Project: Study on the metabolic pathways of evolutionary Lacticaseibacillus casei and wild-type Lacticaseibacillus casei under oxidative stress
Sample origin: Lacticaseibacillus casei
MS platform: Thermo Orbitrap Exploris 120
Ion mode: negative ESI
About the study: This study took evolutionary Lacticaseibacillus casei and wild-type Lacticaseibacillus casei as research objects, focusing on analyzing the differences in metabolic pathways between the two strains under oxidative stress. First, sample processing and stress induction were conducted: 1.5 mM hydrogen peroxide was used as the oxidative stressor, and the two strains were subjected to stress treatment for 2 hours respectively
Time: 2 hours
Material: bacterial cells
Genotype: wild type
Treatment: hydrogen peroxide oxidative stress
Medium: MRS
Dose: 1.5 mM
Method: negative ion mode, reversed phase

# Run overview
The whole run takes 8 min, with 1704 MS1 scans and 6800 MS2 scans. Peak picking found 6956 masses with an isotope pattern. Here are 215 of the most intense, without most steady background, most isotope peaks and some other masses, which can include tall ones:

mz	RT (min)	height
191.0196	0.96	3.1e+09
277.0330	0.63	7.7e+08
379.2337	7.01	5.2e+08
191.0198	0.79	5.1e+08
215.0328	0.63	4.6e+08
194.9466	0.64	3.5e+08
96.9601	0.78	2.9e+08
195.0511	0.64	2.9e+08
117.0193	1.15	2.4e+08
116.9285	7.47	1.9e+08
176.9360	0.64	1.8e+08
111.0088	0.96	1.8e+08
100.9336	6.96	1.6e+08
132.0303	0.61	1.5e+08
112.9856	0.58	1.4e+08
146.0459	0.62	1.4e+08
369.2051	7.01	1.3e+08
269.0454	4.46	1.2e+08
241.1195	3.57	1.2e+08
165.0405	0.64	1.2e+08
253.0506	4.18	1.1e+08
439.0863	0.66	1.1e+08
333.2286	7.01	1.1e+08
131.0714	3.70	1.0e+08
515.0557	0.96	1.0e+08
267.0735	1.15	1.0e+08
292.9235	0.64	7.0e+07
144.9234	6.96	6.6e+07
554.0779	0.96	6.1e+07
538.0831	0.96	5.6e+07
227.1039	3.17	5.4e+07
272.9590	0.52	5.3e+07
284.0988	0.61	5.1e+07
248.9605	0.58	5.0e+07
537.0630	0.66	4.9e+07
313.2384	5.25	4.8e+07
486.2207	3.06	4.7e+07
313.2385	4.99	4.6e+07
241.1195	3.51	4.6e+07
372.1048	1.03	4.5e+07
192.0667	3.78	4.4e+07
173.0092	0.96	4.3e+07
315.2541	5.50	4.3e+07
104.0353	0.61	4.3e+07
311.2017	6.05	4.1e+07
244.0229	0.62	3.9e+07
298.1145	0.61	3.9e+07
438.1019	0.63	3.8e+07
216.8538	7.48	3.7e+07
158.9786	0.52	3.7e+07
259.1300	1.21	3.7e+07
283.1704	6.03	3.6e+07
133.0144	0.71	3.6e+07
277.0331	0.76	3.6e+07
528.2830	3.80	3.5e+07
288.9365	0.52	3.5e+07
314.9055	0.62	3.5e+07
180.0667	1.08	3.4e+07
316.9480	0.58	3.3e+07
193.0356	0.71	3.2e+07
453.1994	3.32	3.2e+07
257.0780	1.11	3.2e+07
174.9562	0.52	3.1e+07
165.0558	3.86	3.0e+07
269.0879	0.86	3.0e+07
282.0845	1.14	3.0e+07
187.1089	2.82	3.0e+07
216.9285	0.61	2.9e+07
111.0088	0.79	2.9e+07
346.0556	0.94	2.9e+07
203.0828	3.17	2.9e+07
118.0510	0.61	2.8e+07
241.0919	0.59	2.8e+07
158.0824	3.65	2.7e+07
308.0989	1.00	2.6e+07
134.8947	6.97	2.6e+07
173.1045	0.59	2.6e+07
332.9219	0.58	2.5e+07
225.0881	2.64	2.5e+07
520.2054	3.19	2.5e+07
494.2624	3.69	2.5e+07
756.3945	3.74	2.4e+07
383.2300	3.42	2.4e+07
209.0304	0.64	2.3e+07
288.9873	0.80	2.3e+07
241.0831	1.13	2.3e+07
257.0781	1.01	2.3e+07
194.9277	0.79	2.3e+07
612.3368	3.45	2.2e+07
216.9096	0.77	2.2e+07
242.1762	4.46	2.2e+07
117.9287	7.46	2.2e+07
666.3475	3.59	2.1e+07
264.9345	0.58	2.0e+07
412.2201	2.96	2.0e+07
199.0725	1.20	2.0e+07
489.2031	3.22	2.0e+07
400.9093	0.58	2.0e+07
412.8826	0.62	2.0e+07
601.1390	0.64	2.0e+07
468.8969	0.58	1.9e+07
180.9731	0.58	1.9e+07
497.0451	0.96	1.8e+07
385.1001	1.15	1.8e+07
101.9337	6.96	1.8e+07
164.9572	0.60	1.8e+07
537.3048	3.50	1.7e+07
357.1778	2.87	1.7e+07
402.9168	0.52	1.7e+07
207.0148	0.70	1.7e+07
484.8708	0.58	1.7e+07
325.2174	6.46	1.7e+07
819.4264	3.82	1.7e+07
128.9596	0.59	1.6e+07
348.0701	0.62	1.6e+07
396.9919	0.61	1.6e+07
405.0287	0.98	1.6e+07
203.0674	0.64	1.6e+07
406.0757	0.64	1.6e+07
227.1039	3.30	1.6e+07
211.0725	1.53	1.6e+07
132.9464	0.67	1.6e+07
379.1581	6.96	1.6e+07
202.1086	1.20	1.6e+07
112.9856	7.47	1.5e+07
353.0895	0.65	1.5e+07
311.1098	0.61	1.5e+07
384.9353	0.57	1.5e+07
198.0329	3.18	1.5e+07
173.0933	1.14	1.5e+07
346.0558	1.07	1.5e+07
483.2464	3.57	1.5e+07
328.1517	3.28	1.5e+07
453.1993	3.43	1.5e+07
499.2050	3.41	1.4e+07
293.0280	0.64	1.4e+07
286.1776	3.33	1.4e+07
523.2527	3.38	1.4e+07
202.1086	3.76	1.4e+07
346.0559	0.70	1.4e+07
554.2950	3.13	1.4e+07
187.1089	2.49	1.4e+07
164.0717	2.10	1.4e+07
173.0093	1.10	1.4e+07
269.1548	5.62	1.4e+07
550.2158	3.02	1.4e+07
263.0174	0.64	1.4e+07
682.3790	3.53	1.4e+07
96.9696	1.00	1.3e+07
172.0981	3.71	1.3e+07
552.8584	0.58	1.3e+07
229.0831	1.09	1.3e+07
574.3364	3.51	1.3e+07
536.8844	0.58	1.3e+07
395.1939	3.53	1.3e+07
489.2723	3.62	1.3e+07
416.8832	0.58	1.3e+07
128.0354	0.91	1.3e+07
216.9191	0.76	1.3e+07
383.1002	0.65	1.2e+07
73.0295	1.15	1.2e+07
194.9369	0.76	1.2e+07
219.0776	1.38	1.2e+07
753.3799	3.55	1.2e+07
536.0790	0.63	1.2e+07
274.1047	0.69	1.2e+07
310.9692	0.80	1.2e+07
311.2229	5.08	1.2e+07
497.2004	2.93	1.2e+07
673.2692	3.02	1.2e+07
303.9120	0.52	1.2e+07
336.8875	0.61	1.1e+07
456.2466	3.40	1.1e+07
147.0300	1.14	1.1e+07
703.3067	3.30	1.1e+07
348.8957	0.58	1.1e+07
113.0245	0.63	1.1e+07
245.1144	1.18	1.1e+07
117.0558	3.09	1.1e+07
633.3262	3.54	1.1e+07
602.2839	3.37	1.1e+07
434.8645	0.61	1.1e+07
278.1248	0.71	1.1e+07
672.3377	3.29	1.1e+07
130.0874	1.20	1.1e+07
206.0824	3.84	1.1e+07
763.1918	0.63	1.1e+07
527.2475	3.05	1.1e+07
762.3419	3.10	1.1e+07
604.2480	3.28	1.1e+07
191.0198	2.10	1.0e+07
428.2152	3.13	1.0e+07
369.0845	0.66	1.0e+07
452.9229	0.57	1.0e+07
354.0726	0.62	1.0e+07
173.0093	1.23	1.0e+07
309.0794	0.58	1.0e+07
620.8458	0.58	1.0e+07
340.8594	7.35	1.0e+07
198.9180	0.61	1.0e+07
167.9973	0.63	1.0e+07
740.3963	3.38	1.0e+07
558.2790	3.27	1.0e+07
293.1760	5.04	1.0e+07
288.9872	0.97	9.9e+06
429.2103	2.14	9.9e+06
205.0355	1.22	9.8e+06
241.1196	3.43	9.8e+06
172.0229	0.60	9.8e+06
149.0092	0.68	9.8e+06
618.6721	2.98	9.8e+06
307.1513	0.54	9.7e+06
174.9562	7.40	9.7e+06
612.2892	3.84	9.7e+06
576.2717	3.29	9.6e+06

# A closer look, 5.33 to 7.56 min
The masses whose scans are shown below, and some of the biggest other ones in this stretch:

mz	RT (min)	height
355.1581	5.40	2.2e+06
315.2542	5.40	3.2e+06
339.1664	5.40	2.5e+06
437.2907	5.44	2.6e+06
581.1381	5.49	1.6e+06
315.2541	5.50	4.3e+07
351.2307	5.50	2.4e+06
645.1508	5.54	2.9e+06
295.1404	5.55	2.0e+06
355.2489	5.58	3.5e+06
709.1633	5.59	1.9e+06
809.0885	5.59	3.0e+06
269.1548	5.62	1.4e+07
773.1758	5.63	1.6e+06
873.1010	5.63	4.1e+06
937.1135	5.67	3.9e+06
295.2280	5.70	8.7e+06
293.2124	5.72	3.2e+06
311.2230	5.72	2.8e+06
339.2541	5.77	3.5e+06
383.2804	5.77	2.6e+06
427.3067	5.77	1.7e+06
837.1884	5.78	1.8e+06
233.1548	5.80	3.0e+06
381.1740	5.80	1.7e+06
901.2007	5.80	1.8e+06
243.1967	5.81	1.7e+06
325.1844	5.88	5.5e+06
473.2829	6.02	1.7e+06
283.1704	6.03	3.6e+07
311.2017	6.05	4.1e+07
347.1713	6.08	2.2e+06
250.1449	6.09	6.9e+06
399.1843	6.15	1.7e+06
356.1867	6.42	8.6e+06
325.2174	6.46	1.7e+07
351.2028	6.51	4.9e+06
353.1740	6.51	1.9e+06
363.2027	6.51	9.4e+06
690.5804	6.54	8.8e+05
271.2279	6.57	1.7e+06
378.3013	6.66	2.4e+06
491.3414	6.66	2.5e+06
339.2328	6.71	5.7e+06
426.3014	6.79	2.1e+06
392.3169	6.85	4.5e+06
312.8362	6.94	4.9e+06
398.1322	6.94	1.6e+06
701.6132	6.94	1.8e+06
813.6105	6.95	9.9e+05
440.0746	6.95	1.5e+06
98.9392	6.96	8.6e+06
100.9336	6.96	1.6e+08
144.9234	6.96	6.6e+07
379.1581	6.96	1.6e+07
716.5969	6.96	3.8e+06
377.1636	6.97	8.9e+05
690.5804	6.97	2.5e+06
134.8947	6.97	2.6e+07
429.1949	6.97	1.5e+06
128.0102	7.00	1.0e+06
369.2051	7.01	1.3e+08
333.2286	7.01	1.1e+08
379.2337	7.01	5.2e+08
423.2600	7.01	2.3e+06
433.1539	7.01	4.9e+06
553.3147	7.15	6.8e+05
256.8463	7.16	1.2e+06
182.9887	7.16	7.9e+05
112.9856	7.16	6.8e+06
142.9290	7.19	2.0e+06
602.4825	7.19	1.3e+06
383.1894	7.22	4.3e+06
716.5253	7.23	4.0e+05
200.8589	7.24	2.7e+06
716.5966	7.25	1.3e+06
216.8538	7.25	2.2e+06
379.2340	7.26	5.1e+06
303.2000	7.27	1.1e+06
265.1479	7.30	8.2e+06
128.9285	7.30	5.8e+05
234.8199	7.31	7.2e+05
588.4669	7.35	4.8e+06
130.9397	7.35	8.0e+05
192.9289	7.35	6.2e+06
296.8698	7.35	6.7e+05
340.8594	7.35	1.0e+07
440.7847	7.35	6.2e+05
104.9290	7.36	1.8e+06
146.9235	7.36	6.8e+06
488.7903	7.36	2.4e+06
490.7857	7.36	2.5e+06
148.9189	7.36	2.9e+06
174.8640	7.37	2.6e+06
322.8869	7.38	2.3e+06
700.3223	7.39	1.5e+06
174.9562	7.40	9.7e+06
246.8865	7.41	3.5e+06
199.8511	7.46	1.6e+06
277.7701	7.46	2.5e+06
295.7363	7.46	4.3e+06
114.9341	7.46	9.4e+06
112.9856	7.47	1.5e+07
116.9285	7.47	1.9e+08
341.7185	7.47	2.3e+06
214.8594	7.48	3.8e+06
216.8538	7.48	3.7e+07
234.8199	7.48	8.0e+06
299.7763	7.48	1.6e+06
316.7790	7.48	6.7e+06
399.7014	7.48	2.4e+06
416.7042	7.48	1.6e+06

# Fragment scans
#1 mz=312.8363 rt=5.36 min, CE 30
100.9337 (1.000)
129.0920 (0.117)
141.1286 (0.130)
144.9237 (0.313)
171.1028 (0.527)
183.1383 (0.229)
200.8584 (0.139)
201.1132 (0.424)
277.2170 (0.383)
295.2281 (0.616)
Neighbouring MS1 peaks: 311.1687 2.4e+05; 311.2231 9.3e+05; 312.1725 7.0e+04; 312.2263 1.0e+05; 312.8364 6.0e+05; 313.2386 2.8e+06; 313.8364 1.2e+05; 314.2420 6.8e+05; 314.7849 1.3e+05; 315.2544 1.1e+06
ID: Likely inorganic or metal-containing ion. A better scan would help confirm this. (p = 0.78) The spectrum may be mixed.

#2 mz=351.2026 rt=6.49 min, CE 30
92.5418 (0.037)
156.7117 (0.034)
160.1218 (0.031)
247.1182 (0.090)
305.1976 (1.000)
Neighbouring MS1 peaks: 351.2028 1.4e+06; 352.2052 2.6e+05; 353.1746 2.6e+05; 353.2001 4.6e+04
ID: Ion formula C16H31O8-; adduct and structure open. (p = 1.00).
Assigned peaks:
305.1976 = C15H29O6-
247.1182 = C11H19O6-

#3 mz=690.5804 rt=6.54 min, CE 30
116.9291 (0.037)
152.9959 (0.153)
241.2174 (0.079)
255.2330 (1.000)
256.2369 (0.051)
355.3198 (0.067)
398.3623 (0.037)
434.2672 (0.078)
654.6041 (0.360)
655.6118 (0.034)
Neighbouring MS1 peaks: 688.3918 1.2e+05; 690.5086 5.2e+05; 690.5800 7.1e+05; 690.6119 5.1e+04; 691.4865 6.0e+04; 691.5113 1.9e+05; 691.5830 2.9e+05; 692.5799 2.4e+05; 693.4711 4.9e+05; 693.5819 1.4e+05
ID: Tentatively the lipid Cer 40:0;O4 (C40H81NO5, [M+Cl]-). (p = 0.58).
Assigned peaks:
654.6041 = C40H80NO5-
255.2330 = C16H31O2-
241.2174 = C15H29O2-
152.9959 = C4H6ClO4-

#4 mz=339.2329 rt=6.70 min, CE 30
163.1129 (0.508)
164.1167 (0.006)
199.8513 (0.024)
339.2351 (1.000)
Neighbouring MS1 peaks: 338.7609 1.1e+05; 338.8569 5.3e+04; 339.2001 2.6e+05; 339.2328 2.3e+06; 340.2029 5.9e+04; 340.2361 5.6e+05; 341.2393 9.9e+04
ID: C23H31O2-; most likely C23H32O2 as [M-H]-. No structure assigned. (p = 0.85). Likely class: Benzene and substituted derivatives.
Possible structures for C23H32O2 [M-H]- (probability):
2,2`-Methylenebis(6-tert-butyl-p-cresol), Cc1cc(Cc2cc(C)cc(C(C)(C)C)c2O)c(O)c(C(C)(C)C)c1 0.43
Cc1ccc(Cc2ccc(C)c(C(C)(C)C)c2O)c(O)c1C(C)(C)C 0.05
Cc1cc(O)c(C(C)(C)C)cc1Cc1cc(C(C)(C)C)c(O)cc1C 0.04
not listed 0.48
Assigned peaks:
339.2351 = precursor
163.1129 = C11H15O-

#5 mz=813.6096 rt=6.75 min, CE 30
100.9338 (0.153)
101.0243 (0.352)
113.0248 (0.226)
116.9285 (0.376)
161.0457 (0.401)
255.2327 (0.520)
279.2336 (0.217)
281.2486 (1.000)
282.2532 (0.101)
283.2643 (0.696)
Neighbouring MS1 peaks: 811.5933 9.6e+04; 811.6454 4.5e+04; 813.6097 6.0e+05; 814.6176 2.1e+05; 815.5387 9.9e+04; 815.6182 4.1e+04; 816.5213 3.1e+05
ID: By mass alone: 161.0457 C6H9O5-, 113.0248 C5H5O3-, 101.0243 C4H5O3-. Often a marker: 161.0457 (hexose fragment), 113.0248 (hexuronic acid or hexose fragment); isomers are possible.

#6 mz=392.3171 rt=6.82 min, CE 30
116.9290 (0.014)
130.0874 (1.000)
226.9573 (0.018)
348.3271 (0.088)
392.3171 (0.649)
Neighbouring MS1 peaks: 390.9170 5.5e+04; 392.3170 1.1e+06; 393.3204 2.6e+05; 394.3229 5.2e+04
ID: Likely the lipid FA 18:2 amide of leucine (C24H43NO3, [M-H]-). (p = 0.78).
Assigned peaks:
392.3171 = precursor
348.3271 = C23H42NO-
130.0874 = C6H12NO2-

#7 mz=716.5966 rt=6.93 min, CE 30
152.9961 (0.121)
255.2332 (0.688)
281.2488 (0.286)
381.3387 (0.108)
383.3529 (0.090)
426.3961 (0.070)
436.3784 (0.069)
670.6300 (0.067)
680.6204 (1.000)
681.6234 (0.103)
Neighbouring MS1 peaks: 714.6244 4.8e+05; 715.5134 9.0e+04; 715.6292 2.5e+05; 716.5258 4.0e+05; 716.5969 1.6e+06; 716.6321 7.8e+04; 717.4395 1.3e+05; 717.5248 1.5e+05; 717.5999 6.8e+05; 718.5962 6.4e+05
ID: C42H83ClNO5-; most likely C42H83NO5 as [M+Cl]-. No structure assigned. (p = 0.78).
Assigned peaks:
680.6204 = C42H82NO5-
426.3961 = C26H52NO3-
383.3529 = C24H47O3-
281.2488 = C18H33O2-
255.2332 = C16H31O2-
152.9961 = C4H6ClO4-

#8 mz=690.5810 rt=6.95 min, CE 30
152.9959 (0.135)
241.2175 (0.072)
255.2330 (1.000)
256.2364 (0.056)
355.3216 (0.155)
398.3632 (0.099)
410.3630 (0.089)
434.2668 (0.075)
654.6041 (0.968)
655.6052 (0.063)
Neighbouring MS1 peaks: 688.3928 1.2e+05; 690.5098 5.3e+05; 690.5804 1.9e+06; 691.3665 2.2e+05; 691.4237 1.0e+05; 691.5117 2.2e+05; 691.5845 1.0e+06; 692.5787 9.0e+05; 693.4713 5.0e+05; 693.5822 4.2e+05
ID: Tentatively the lipid Cer 40:0;O4 (C40H81NO5, [M+Cl]-). (p = 0.58).
Assigned peaks:
654.6041 = C40H80NO5-
398.3632 = C24H48NO3-
355.3216 = C22H43O3-
255.2330 = C16H31O2-
241.2175 = C15H29O2-
152.9959 = C4H6ClO4-

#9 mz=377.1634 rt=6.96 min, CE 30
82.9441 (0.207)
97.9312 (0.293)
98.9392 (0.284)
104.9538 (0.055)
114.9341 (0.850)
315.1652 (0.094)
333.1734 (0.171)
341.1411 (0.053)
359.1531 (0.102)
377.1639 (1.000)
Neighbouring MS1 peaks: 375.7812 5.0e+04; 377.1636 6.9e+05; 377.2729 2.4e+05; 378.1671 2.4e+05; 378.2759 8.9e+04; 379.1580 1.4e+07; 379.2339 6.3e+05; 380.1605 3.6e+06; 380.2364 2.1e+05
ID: Mass differences fit H2O to 359.1531, CO2 to 333.1734.

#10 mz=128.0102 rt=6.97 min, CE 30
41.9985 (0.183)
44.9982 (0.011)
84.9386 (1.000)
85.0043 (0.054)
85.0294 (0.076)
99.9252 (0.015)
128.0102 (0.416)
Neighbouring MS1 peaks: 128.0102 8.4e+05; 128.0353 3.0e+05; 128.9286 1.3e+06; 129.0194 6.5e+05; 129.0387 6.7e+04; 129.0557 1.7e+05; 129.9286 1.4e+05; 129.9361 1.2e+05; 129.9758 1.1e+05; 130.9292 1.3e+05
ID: C3H2N3O3-; most likely C3H3N3O3 as [M-H]-. No structure assigned. Some main peaks are unassigned, so the spectrum may be mixed.

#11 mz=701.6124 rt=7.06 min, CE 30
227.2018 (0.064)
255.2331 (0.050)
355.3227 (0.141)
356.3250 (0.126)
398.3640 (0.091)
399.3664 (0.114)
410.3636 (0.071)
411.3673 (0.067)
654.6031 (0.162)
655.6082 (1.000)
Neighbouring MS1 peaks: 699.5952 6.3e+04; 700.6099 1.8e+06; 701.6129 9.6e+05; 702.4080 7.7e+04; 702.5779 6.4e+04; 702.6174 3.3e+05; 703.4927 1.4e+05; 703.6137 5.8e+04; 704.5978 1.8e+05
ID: Ion formula C41H82NO7-; adduct and structure open. The selected precursor is its M+1 isotope peak.

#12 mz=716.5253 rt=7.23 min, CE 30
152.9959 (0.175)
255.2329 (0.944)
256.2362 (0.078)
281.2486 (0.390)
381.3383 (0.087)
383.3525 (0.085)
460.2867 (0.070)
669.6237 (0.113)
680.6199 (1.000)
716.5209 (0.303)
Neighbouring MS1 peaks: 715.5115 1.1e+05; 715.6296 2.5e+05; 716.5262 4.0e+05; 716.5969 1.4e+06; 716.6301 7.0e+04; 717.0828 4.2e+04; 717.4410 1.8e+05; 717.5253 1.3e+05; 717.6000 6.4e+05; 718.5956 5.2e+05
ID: Ion formula C39H75NO8P-; adduct and structure open. (p = 0.99) Likely class: Glycerophospholipids. The spectrum may be mixed.
Assigned peaks:
716.5209 = precursor
383.3525 = C24H47O3-
381.3383 = C24H45O3-
281.2486 = C18H33O2-
255.2329 = C16H31O2-
152.9959 = C3H6O5P-

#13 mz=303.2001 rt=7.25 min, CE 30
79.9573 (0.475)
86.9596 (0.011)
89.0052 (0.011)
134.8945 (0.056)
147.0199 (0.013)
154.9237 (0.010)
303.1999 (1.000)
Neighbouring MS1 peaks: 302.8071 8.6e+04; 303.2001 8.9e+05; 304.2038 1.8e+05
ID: C16H31O3S-; most likely C16H32O3S as [M-H]-. No structure assigned. A better scan would help confirm this. (p = 0.89)

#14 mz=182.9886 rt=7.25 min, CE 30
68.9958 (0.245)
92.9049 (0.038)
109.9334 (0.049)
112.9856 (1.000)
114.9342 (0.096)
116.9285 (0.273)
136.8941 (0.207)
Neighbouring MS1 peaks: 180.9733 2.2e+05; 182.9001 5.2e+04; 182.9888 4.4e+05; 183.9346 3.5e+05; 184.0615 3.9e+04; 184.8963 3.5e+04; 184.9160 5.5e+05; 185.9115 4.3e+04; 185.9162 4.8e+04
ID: Likely inorganic or metal-containing ion. (p = 0.80)

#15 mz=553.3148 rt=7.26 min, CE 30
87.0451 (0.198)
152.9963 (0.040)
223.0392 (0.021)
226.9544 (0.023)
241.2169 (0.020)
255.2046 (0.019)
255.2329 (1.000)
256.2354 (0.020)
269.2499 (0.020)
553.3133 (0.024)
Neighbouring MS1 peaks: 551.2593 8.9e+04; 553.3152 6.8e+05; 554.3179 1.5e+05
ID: Ion formula probably C26H50O10P-.
Assigned peaks:
553.3133 = precursor
255.2329 = C16H31O2-
87.0451 = C4H7O2-

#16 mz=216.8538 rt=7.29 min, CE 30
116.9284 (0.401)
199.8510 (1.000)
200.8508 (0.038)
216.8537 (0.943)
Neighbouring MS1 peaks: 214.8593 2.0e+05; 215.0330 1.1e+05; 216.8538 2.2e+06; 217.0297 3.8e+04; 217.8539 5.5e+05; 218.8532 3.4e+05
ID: Likely inorganic or metal-containing ion. (p = 0.80)

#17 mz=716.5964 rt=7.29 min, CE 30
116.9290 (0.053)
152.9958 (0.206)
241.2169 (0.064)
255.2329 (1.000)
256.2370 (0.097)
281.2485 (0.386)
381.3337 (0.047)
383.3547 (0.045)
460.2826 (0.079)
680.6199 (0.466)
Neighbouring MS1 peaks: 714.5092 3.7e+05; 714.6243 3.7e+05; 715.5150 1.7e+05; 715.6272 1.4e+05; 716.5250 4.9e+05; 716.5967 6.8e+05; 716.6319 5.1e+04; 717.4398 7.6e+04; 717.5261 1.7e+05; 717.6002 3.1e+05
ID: C42H83ClNO5-; most likely C42H83NO5 as [M+Cl]-. No structure assigned. (p = 0.78).
Assigned peaks:
680.6199 = C42H82NO5-
281.2485 = C18H33O2-
255.2329 = C16H31O2-
241.2169 = C15H29O2-
152.9958 = C4H6ClO4-

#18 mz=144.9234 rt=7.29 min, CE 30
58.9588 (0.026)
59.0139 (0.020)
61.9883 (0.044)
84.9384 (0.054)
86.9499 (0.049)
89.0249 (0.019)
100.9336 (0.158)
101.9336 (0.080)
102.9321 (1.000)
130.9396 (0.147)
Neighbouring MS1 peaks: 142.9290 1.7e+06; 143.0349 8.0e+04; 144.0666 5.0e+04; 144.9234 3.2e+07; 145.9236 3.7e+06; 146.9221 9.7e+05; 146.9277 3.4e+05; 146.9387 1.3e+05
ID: Likely inorganic or metal-containing ion. (p = 0.80)

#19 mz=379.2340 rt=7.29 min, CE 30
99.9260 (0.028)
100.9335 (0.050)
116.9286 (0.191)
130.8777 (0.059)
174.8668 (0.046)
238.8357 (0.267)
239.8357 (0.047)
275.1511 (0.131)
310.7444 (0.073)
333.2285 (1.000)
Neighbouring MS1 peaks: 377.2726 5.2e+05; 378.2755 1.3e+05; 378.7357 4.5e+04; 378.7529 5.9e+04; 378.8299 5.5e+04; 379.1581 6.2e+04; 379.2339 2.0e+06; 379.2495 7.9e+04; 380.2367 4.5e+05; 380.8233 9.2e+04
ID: Ion formula C18H35O8-; adduct and structure open. A better scan would help confirm this. (p = 0.96).
Assigned peaks:
333.2285 = C17H33O6-
275.1511 = C13H23O6-

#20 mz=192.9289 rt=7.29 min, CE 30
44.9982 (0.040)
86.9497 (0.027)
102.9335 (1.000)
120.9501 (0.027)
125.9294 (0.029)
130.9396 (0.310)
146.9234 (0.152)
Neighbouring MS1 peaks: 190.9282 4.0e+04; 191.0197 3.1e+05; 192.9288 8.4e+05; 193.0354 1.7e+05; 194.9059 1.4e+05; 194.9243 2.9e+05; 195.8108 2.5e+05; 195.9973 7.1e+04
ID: Likely inorganic or metal-containing ion. (p = 0.80)

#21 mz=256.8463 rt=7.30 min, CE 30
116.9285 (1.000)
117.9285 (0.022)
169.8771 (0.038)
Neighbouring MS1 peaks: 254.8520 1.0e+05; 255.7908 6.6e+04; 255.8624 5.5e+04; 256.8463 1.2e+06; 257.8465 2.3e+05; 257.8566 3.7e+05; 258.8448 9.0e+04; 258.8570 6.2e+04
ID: Likely inorganic or metal-containing ion. (p = 0.80)

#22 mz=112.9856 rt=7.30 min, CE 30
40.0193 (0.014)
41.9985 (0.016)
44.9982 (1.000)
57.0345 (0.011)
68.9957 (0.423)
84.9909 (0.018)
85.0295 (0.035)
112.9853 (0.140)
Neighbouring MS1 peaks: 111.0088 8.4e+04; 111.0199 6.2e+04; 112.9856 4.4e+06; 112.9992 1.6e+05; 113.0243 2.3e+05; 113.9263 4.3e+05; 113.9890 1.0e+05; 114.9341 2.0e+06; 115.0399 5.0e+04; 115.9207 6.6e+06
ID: Ion formula C2F3O2-; adduct and structure open. Some main peaks are unassigned, so the spectrum may be mixed.

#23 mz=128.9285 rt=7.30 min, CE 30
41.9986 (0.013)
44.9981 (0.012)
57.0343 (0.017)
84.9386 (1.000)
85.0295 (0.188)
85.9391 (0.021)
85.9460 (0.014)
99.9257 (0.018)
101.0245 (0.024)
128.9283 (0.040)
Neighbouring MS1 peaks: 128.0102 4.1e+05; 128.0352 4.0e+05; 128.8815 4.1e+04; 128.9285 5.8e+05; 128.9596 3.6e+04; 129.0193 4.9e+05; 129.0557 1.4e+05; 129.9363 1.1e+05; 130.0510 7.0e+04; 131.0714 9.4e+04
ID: Likely inorganic or metal-containing ion. (p = 0.80) The spectrum may be mixed.

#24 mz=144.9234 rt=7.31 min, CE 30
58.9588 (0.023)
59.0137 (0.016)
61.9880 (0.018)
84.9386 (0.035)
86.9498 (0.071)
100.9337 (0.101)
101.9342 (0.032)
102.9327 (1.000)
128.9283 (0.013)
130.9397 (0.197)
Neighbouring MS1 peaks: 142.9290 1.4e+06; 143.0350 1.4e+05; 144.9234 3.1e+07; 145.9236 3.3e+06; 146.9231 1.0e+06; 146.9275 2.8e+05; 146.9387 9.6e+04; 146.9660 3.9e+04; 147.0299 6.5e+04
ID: Likely inorganic or metal-containing ion. (p = 0.80)

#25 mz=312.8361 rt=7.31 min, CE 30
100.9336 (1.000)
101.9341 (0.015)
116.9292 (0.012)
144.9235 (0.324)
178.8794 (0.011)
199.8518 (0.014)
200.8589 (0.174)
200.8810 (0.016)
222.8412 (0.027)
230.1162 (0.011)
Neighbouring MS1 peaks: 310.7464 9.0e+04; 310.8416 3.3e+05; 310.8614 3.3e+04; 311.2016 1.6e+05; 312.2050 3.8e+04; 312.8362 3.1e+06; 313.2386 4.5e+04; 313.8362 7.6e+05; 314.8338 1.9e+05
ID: Likely inorganic or metal-containing ion. (p = 0.80)

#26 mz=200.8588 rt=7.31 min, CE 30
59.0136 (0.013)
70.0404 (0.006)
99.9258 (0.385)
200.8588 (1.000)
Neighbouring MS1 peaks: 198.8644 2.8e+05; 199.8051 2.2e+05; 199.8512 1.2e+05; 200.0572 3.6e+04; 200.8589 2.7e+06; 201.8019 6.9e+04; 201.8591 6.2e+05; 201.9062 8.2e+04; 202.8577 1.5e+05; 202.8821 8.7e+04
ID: Likely inorganic or metal-containing ion. A better scan would help confirm this. (p = 0.75)

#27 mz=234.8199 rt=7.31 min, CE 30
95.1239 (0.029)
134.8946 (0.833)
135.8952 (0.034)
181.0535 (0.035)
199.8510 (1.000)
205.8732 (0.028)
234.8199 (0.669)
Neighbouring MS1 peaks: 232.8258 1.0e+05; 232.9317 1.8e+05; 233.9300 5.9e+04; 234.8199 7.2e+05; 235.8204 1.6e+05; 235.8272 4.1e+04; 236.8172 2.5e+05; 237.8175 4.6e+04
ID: Likely inorganic or metal-containing ion. (p = 0.80)

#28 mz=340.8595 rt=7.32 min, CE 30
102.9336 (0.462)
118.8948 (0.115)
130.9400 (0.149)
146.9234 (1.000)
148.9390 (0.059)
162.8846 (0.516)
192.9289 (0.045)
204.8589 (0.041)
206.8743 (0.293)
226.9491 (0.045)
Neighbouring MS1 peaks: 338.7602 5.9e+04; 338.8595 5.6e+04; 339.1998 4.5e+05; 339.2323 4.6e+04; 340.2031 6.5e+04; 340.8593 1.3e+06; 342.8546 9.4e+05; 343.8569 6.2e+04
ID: Likely inorganic or metal-containing ion. (p = 0.80)

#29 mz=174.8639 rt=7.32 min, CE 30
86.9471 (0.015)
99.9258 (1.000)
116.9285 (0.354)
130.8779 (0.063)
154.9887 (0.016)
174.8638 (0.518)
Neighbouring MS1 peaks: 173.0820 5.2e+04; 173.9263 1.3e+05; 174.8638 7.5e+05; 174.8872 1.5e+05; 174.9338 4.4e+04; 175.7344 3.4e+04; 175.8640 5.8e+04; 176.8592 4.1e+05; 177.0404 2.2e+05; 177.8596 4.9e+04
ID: Likely inorganic or metal-containing ion. (p = 0.80)

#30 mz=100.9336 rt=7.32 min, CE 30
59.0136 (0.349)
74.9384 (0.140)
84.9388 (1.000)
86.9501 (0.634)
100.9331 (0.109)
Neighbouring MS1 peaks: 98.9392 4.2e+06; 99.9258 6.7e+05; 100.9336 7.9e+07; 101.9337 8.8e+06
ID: Likely inorganic or metal-containing ion. (p = 0.80)

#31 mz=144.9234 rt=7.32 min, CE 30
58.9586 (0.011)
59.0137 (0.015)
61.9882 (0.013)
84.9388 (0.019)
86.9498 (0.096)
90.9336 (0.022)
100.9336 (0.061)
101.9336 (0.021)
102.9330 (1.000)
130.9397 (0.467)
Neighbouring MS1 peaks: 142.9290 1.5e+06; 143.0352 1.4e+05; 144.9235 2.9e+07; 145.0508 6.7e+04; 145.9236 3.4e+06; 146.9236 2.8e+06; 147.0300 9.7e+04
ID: Likely inorganic or metal-containing ion. (p = 0.80)

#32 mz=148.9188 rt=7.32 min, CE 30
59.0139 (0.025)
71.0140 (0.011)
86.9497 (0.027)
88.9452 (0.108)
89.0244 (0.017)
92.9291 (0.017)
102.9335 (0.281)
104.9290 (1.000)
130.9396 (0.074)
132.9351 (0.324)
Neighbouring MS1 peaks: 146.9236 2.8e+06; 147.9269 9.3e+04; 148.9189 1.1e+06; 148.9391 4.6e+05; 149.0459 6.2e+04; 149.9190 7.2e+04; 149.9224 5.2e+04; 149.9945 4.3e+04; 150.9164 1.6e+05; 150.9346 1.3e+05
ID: Likely inorganic or metal-containing ion. (p = 0.80)

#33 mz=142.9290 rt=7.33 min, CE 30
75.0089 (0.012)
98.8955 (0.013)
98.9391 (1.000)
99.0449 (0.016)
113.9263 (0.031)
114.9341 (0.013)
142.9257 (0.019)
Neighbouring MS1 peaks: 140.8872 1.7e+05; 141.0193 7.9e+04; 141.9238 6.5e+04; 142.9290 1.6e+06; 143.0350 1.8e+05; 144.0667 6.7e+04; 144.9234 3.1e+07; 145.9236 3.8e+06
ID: Likely inorganic or metal-containing ion. (p = 0.80)

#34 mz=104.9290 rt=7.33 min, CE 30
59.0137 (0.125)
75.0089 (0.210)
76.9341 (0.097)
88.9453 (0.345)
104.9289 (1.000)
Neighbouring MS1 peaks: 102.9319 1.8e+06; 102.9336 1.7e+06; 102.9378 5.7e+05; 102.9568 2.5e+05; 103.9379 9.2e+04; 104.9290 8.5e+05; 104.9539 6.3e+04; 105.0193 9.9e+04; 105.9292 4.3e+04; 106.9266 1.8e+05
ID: Likely inorganic or metal-containing ion. A better scan would help confirm this. (p = 0.78)

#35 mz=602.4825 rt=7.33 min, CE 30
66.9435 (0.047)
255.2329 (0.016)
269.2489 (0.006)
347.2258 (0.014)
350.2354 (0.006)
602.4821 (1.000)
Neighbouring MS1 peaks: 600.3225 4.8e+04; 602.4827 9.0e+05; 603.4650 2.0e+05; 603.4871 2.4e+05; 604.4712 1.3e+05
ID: Ion formula probably C34H68NO5S-.

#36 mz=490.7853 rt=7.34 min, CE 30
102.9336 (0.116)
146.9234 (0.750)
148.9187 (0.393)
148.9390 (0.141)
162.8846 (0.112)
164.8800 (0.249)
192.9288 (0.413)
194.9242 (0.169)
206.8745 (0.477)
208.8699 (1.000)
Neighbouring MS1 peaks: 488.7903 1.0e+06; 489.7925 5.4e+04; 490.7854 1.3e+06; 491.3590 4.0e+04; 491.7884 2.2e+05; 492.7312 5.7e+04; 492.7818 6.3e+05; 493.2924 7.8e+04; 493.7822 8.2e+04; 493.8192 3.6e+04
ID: Likely inorganic or metal-containing ion. (p = 0.80)

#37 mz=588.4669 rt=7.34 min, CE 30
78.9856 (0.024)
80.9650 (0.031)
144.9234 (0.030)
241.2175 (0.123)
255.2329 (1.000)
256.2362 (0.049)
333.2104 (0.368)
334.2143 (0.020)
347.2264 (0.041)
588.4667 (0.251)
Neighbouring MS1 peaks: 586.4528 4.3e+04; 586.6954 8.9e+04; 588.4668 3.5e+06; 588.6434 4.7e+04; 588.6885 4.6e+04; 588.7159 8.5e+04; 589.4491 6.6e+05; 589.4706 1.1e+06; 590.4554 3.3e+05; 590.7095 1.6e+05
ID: Ion formula probably C33H66NO5S-. (p = 0.54).
Possible structures for C33H67NO5S [M-H]- (probability):
2-(hexadecanoylamino)-3-hydroxyheptadecane-1-sulfonic acid, CCCCCCCCCCCCCCCC(=O)NC(CS(=O)(=O)O)C(O)CCCCCCCCCCCCCC 0.21
not listed 0.79
Assigned peaks:
588.4667 = precursor
347.2264 = C18H35O4S-
333.2104 = C17H33O4S-
255.2329 = C16H31O2-
241.2175 = C15H29O2-

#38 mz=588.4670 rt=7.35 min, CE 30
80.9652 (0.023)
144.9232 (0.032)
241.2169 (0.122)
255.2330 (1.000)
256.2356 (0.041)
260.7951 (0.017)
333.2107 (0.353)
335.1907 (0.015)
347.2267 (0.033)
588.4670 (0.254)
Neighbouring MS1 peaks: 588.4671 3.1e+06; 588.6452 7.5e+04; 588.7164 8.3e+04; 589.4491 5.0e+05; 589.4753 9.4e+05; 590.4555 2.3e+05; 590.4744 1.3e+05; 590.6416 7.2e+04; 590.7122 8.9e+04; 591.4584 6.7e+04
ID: Ion formula probably C33H66NO5S-. (p = 0.54).
Possible structures for C33H67NO5S [M-H]- (probability):
2-(hexadecanoylamino)-3-hydroxyheptadecane-1-sulfonic acid, CCCCCCCCCCCCCCCC(=O)NC(CS(=O)(=O)O)C(O)CCCCCCCCCCCCCC 0.21
not listed 0.79
Assigned peaks:
588.4670 = precursor
333.2107 = C17H33O4S-
255.2330 = C16H31O2-
241.2169 = C15H29O2-

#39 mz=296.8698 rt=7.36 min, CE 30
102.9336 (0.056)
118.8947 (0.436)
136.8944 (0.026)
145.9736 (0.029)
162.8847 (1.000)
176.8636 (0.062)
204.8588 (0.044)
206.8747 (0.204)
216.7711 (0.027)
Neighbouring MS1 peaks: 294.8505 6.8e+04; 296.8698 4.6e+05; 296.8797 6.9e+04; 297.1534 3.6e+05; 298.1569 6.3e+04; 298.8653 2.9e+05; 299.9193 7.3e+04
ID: Likely inorganic or metal-containing ion. (p = 0.65)

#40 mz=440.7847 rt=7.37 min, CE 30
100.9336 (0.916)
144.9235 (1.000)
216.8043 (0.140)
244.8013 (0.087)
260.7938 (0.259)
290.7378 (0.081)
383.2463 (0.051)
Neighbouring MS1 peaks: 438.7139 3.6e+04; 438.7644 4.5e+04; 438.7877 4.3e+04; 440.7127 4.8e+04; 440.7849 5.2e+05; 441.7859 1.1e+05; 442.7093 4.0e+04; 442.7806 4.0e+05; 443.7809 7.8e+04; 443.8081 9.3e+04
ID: Likely inorganic or metal-containing ion. (p = 0.80)

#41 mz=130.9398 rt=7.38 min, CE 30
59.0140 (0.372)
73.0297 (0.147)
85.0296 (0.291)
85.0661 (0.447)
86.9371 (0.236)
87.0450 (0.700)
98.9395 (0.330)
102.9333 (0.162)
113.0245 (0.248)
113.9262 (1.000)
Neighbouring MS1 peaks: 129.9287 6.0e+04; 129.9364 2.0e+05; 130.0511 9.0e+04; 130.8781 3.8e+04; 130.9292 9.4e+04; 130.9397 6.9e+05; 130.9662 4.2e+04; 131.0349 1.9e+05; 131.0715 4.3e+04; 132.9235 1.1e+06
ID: No annotation.

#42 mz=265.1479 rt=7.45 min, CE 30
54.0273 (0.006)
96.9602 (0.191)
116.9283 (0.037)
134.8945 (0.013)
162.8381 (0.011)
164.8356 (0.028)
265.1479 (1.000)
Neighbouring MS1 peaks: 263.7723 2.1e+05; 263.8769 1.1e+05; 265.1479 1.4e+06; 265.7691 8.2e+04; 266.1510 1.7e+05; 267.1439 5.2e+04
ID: C12H25O4S-; most likely C12H26O4S as [M-H]-. No structure assigned. (p = 0.88). Likely class: Organic sulfuric acids and derivatives.
Assigned peaks:
265.1479 = precursor
96.9602 = HO4S-

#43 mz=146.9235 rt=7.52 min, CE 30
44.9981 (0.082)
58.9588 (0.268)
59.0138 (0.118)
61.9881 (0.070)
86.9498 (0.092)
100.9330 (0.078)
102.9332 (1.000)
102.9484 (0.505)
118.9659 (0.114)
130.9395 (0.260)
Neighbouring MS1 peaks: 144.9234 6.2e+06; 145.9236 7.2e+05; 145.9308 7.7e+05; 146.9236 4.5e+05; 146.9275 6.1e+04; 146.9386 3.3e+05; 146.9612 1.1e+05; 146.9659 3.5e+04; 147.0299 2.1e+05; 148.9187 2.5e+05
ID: Mass differences fit CO2 to 102.9332. The spectrum may be mixed.

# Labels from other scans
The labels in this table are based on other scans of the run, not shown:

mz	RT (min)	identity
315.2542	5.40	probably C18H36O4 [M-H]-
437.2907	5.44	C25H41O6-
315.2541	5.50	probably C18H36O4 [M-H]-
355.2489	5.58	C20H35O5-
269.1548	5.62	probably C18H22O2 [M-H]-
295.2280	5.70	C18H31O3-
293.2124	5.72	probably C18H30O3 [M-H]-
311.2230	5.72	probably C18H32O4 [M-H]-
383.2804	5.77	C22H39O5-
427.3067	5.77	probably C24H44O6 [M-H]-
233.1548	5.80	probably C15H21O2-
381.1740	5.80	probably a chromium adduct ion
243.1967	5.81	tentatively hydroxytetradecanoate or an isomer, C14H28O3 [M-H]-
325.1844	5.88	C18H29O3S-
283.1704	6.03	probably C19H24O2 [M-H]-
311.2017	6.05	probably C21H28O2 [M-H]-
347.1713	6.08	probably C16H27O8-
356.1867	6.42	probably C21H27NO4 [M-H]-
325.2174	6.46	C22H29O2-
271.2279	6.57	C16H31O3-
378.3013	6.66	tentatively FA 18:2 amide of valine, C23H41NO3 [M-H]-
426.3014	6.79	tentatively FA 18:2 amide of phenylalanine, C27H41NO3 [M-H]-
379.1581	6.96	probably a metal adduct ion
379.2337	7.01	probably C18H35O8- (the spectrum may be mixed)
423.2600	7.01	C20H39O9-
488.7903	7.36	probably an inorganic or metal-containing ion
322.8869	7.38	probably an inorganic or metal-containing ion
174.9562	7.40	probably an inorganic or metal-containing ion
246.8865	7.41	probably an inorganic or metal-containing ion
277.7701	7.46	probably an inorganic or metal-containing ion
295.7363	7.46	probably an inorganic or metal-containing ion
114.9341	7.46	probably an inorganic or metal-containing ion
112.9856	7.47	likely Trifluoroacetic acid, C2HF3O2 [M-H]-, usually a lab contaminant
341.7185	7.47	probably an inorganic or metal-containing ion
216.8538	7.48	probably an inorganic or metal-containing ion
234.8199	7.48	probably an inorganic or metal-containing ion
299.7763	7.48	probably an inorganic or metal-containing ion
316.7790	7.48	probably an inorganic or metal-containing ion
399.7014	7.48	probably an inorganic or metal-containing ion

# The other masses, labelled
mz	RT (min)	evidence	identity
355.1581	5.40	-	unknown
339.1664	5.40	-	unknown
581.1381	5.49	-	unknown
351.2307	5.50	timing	probably [M+Cl]- of the molecule that gives 315.2541 (C18H36O4)
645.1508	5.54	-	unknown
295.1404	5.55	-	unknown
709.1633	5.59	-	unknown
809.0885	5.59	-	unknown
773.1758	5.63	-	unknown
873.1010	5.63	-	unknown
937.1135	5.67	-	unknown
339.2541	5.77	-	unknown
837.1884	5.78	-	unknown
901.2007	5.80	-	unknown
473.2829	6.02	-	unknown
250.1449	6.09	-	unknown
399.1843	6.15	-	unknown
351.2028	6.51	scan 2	C16H31O8-
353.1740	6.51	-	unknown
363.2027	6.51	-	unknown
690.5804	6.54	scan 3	tentatively Cer 40:0;O4, C40H81NO5 [M+Cl]-
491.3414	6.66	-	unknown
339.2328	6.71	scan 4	probably C23H32O2 [M-H]-
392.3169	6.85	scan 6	likely FA 18:2 amide of leucine, C24H43NO3 [M-H]-
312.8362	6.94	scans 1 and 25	probably an inorganic or metal-containing ion
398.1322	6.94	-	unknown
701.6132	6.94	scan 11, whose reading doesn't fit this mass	unknown
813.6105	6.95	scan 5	unknown
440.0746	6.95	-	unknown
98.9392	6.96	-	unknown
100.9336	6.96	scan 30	probably an inorganic or metal-containing ion
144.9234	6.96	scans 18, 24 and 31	probably an inorganic or metal-containing ion
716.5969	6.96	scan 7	probably C42H83NO5 [M+Cl]-
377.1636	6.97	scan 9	unknown
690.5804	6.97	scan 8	tentatively Cer 40:0;O4, C40H81NO5 [M+Cl]-
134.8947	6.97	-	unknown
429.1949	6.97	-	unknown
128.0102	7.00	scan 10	probably C3H3N3O3 [M-H]- (the spectrum may be mixed)
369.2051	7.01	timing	probably [M+Cl]- of the molecule that gives 379.2337 (C17H34O6)
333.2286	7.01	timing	probably [M-H]- of the molecule that gives 379.2337 (C17H34O6)
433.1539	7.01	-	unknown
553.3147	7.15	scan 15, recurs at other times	tentatively C26H50O10P- (perhaps background, or a peak's tail)
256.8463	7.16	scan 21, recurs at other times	probably an inorganic or metal-containing ion (perhaps background, or a peak's tail)
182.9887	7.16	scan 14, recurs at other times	probably an inorganic or metal-containing ion (perhaps background, or a peak's tail)
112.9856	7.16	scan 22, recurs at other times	probably C2F3O2- (the spectrum may be mixed) (perhaps background, or a peak's tail)
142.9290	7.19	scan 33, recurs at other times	probably an inorganic or metal-containing ion (perhaps background, or a peak's tail)
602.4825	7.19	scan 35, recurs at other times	tentatively C34H68NO5S- (perhaps background, or a peak's tail)
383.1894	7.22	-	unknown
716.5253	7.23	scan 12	C39H75NO8P- (the spectrum may be mixed)
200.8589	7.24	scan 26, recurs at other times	probably an inorganic or metal-containing ion (perhaps background, or a peak's tail)
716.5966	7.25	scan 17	probably C42H83NO5 [M+Cl]-
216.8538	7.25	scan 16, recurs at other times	probably an inorganic or metal-containing ion (perhaps background, or a peak's tail)
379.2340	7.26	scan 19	probably C18H35O8-
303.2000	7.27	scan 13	probably C16H32O3S [M-H]-
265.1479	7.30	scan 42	probably C12H26O4S [M-H]-
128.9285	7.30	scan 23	probably an inorganic or metal-containing ion
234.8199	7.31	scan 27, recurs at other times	probably an inorganic or metal-containing ion (perhaps background, or a peak's tail)
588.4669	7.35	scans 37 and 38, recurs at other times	tentatively C33H66NO5S- (perhaps background, or a peak's tail)
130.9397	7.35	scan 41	unknown
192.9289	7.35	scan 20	probably an inorganic or metal-containing ion
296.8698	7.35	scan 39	probably an inorganic or metal-containing ion
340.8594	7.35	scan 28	probably an inorganic or metal-containing ion
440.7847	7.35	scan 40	probably an inorganic or metal-containing ion
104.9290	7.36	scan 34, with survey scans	probably an isotope peak of 102.9336
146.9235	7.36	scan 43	unknown
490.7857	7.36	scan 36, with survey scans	probably an isotope peak of 488.7903
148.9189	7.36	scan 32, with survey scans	probably an isotope peak of 146.9235
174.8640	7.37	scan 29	probably an inorganic or metal-containing ion
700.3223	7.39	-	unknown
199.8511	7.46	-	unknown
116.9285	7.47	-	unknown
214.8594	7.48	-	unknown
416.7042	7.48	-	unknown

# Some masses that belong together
- At 5.50 min, 2 masses probably come from one molecule, C18H36O4: 315.2541 [M-H]- and 351.2307 [M+Cl]-.
- At 7.01 min, 3 masses probably come from one molecule, C17H34O6: 379.2337 [M+HCOO]-, 333.2286 [M-H]- and 369.2051 [M+Cl]-.